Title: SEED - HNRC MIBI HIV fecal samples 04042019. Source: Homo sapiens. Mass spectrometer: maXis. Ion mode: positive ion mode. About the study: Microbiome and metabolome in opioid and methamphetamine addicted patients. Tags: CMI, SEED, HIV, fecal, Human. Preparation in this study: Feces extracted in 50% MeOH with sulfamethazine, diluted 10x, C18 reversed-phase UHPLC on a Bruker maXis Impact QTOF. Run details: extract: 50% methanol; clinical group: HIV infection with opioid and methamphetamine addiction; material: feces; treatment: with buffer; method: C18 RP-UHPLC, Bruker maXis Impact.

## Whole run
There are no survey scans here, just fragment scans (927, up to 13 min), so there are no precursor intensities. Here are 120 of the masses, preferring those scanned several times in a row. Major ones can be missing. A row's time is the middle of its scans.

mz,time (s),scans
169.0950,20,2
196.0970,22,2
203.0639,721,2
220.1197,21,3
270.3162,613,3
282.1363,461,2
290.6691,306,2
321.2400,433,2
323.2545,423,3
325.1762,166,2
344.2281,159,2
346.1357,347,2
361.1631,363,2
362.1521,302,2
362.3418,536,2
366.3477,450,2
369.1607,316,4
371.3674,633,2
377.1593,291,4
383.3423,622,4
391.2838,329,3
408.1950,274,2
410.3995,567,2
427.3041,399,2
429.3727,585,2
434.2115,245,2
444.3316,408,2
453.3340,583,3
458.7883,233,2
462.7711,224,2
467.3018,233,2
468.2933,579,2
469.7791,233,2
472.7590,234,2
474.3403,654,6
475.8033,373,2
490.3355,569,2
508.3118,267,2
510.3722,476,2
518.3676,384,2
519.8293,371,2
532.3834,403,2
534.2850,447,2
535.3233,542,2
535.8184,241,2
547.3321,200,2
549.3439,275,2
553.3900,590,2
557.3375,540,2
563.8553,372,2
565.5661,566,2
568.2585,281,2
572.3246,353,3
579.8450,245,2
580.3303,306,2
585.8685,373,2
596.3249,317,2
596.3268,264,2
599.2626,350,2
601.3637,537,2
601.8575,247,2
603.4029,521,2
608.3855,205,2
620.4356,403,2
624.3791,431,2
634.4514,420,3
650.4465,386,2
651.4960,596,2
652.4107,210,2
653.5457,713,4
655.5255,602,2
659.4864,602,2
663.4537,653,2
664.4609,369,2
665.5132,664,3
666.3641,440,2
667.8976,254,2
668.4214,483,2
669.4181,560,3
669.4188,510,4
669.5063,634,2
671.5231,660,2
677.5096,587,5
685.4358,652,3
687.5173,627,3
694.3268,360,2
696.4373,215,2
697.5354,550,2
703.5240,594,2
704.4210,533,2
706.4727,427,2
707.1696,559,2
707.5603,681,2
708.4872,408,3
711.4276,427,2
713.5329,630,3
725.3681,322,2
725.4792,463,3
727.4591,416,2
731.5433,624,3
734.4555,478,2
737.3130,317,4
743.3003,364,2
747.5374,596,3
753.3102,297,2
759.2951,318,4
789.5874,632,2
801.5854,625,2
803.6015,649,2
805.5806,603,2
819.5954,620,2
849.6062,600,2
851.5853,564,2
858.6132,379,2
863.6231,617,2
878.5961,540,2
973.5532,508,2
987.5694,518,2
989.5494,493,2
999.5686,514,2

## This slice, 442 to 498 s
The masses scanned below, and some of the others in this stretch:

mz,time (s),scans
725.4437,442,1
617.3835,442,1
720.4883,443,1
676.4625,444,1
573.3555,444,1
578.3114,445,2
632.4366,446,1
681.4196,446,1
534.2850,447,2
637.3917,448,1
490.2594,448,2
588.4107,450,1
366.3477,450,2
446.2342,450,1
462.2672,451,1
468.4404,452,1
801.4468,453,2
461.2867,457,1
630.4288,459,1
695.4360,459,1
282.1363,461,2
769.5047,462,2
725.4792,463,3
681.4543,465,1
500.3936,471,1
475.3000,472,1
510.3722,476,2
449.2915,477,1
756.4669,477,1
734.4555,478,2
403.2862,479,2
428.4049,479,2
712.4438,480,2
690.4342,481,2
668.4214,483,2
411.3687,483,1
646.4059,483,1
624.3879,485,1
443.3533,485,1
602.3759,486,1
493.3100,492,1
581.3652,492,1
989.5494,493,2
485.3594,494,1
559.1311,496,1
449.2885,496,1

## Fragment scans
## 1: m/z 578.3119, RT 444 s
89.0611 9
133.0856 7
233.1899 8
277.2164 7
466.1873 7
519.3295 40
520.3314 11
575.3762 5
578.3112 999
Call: C29H49NNaO7S+; most likely C29H49NO7S as [M+Na]+. No structure assigned. Another ion of the same compound would help confirm this.
Annotated peaks:
  233.1899 C16H25O+
  277.2164 C18H29O2+
  466.1873 C21H33NNaO7S+
  519.3295 C28H48NaO7+ loss of CHNS
  578.3112 C29H49NNaO7S+ precursor

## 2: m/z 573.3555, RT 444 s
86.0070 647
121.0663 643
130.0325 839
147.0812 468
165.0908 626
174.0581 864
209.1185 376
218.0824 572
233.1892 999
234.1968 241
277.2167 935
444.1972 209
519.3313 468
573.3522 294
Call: Appears at about the same time as scan 1, and together they fit one molecule, C29H49NO7S, as [M+Na]+ there and [M+NH4]+ here. That would make the ion C29H53N2O7S+.
Annotated peaks:
  86.0070 C3H4NS+
  130.0325 C5H8NOS+
  147.0812 C10H11O+
  165.0908 C10H13O2+
  174.0581 C7H12NO2S+
  209.1185 C12H17O3+
  218.0824 C12H12NO3+
  277.2167 C18H29O2+
  573.3522 C29H53N2O7S+ precursor

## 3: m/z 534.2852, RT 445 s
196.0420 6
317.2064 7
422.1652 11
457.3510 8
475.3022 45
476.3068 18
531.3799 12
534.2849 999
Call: Ion formula probably C27H45NNaO6S+. This scan alone may not settle the call.

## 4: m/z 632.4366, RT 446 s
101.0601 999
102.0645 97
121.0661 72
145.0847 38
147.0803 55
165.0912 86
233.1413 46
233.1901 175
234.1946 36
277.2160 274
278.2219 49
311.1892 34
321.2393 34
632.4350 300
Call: C33H62NO10+; most likely C33H58O10 as [M+NH4]+. No structure assigned.
Possible structures for C33H58O10 [M+NH4]+ (probability):
  CCC(=O)OCCOCCOCCOCCOCCOCCOCCOCCOc1ccc(C(C)(C)CC(C)(C)C)cc1 (in silico): 0.08
  CCCCCCCCc1ccc(OCCOCCOCCOCCOCCOCCOCCOCCC(=O)OCC)cc1: 0.03
  other: 0.89
Annotated peaks:
  101.0601 C5H9O2+
  121.0661 C8H9O+
  147.0803 C10H11O+
  165.0912 C10H13O2+
  233.1901 C16H25O+
  277.2160 C18H29O2+
  632.4350 C33H62NO10+ precursor

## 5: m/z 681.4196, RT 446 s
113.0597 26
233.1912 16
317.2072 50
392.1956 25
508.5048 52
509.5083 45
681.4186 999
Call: Ion formula probably C37H61O11+. This scan alone may not settle the call.

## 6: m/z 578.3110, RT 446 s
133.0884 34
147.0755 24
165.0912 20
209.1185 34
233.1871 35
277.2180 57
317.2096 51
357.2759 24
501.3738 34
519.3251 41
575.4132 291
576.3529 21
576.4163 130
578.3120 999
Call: Ion formula probably C29H49NNaO7S+. Another ion of the same compound would help confirm this.

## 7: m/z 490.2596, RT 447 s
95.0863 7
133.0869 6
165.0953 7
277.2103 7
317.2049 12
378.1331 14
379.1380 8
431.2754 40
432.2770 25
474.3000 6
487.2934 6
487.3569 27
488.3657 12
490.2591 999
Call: Ion formula probably C25H41NNaO5S+. Another ion of the same compound would help confirm this.

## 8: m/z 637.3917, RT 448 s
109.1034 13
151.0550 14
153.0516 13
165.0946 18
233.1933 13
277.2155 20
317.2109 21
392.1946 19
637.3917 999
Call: Appears at about the same time as scan 4, and the two masses fit one molecule, C33H58O10, as [M+NH4]+ there and [M+Na]+ here. That would make the ion C33H58NaO10+.

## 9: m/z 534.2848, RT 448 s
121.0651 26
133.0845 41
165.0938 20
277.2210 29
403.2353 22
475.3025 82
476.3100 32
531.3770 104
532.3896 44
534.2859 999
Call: Ion formula probably C27H45NNaO6S+.

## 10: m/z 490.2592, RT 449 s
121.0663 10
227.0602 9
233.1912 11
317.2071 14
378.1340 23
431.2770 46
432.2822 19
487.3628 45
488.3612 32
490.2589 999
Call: Ion formula probably C25H41NNaO5S+. Another ion of the same compound would help confirm this.

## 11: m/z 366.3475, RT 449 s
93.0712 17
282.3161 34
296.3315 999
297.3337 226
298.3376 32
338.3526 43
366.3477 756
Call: Candidate ion formulas, none certain: C22H44N3O+, score 0.62. The first would be C22H43N3O as [M+H]+. If C22H44N3O+: fragment formulas: 338.3526 C21H44N3+, 296.3315 C20H42N+.

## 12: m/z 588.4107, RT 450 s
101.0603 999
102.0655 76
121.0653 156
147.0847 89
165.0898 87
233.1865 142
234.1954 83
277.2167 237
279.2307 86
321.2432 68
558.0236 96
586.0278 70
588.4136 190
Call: Small ions: 121.0653 C8H9O+, 101.0603 C5H9O2+.

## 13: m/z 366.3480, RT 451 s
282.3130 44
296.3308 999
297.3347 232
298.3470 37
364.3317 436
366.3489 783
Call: Candidate ion formulas, none certain: C22H44N3O+, score 0.70. The first would be C22H43N3O as [M+H]+.

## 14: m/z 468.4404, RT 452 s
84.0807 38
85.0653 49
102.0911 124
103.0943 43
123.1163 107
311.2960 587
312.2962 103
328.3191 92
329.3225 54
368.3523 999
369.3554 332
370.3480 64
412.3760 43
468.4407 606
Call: Tentatively CCCCCCCCCCCCCCCCCC(=O)OCCN1C(C)(C)CC(O)CC1(C)C or a related isomer (C29H57NO3, [M+H]+). Likely class: Fatty Acyls.
Annotated peaks:
  85.0653 C5H9O+
  102.0911 C5H12NO+
  123.1163 C9H15+
  311.2960 C20H39O2+
  368.3523 C23H46NO2+
  370.3480 C26H44N+
  468.4407 C29H58NO3+ precursor

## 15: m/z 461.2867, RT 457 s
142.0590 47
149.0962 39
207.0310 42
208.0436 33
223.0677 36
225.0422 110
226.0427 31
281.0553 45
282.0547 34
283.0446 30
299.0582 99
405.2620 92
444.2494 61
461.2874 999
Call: Reads as siloxane background ion. This scan alone may not settle the call.

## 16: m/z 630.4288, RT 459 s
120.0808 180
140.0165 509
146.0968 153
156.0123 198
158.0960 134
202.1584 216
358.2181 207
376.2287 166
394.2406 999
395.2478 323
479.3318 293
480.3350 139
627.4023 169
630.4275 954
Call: Small ions: 146.0968 C10H12N+, 120.0808 C8H10N+. Often a marker: 120.0808 (phenylalanine immonium); isomers are possible.

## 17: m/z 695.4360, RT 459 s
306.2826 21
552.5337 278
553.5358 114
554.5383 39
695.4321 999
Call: Ion formula probably C36H64NaO11+. Another ion of the same compound would help confirm this.

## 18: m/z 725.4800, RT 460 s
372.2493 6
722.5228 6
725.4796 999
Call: Ion formula probably C38H70NaO11+. Another ion of the same compound would help confirm this.

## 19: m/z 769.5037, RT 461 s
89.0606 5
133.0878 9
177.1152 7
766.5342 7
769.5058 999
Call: Ion formula probably C40H74NaO12+. Another ion of the same compound would help confirm this.

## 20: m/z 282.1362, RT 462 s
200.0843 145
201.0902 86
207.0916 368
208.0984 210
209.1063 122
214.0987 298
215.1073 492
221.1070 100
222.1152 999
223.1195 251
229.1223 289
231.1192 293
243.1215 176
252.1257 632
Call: Mass differences fit CH2O to 252.1257, C2H4O2 to 222.1152.

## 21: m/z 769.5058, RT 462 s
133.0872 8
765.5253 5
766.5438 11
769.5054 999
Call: Ion formula C40H74NaO12+; adduct and structure open. Another ion of the same compound would help confirm this.

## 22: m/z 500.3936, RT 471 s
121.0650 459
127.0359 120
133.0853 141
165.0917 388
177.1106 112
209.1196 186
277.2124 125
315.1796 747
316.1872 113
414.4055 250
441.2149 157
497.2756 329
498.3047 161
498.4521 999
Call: Ion formula probably C28H54NO6+. This scan alone may not settle the call.

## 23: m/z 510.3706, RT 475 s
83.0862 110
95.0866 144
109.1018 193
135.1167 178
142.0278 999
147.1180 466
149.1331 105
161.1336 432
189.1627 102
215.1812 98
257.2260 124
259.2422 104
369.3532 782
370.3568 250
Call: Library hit: C1CC2(C)C(=CCC3C2CCC2(C)C(C(C)CCCC(C)C)CCC32)CC1OP(=O)(O)OCCN; C29H52NO4P; [M+H]+.
Annotated peaks:
  83.0862 C6H11+
  95.0866 C7H11+
  109.1018 C8H13+
  135.1167 C10H15+
  147.1180 C11H15+
  149.1331 C11H17+
  161.1336 C12H17+
  257.2260 C19H29+
  259.2422 C19H31+
  369.3532 C27H45+

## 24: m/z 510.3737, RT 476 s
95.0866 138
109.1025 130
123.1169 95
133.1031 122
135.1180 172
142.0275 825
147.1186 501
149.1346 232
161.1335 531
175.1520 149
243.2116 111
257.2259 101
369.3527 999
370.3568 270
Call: C29H53NO4P+; most likely C29H52NO4P as [M+H]+. No structure assigned. Likely class: Steroids and steroid derivatives.
Possible structures for C29H52NO4P [M+H]+ (probability):
  CC(C)CCCC(C)C1CCC2C3CC=C4CC(OP(=O)(O)OCCN)CCC4(C)C3CCC12C: 0.22
  CC(C)CCCC(C)C1CCC2C3CC=C4CC(NCCOP(=O)(O)O)CCC4(C)C3CCC12C (in silico): 0.04
  other: 0.74
Annotated peaks:
  95.0866 C7H11+
  109.1025 C8H13+
  123.1169 C9H15+
  135.1180 C10H15+
  142.0275 C2H9NO4P+
  161.1335 C12H17+
  243.2116 C18H27+
  257.2259 C19H29+
  369.3527 C27H45+

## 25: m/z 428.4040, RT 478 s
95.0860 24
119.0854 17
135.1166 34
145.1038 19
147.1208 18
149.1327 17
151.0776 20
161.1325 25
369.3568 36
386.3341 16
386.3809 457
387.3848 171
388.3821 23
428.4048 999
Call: Small ions: 161.1325 C12H17+, 135.1166 C10H15+, 95.0860 C7H11+.

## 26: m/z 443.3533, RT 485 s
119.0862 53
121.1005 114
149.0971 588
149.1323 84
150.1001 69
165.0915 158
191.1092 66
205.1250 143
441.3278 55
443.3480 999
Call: Candidate ion formulas, none certain: C29H47O3+, score 0.45. Small ions: 149.1323 C11H17+, 149.0971 C10H13O+, 119.0862 C9H11+.

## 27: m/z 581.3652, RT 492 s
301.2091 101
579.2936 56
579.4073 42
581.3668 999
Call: Ion formula probably C30H54NaO9+. Another ion of the same compound would help confirm this.

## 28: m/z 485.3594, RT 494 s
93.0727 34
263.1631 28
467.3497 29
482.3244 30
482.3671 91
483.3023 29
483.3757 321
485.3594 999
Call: Ion formula probably C29H50NaO4+. Another ion of the same compound would help confirm this.

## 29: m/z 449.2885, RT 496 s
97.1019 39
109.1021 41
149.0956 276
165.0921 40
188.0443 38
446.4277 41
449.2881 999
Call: Small ions: 165.0921 C10H13O2+, 109.1021 C8H13+, 97.1019 C7H13+.

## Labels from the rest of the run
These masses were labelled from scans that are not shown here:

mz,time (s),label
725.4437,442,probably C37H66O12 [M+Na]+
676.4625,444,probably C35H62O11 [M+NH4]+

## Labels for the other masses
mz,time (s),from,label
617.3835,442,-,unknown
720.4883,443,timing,probably [M+NH4]+ of the molecule that gives 725.4437 (C37H66O12)
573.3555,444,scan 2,probably C29H49NO7S [M+NH4]+
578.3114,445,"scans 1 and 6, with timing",probably [M+Na]+ of the molecule that gives 573.3555 (C29H49NO7S)
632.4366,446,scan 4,probably C33H58O10 [M+NH4]+
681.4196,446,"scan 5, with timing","tentatively C37H61O11+, though it may just be [M+Na]+ of the molecule that gives 676.4625 (C35H62O11)"
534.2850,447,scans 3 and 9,tentatively C27H45NNaO6S+
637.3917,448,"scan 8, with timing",probably [M+Na]+ of the molecule that gives 632.4366 (C33H58O10)
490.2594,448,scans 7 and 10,tentatively C25H41NNaO5S+
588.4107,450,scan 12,unknown
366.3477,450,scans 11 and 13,unknown
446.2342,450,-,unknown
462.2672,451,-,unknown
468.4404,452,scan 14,"tentatively CCCCCCCCCCCCCCCCCC(=O)OCCN1C(C)(C)CC(O)CC1(C)C or an isomer, C29H57NO3 [M+H]+, usually a lab contaminant"
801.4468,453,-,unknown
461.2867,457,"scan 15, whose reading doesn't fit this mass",unknown
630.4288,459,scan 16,unknown
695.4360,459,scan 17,tentatively C36H64NaO11+
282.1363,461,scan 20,unknown
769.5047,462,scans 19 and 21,tentatively C40H74NaO12+
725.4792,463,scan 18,tentatively C38H70NaO11+
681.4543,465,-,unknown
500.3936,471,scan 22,tentatively C28H54NO6+
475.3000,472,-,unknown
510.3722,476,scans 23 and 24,"putatively CC(C)CCCC(C)C1CCC2C3CC=C4CC(OP(=O)(O)OCCN)CCC4(C)C3CCC12C, C29H52NO4P [M+H]+"
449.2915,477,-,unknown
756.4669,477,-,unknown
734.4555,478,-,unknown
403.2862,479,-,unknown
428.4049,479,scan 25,unknown
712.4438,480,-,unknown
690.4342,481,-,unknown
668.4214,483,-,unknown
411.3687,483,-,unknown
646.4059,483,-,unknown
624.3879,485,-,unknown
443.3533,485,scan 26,unknown
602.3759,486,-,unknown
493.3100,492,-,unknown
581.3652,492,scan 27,tentatively C30H54NaO9+
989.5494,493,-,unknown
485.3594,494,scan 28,tentatively C29H50NaO4+
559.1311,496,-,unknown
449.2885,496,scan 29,unknown

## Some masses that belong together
- At 442 s, 2 masses probably come from one molecule, C37H66O12: 725.4437 [M+Na]+ and 720.4883 [M+NH4]+.
- At 444 s, 2 masses probably come from one molecule, C29H49NO7S: 573.3555 [M+NH4]+ and 578.3114 [M+Na]+.
- At 446 s, 2 masses probably come from one molecule, C33H58O10: 632.4366 [M+NH4]+ and 637.3917 [M+Na]+.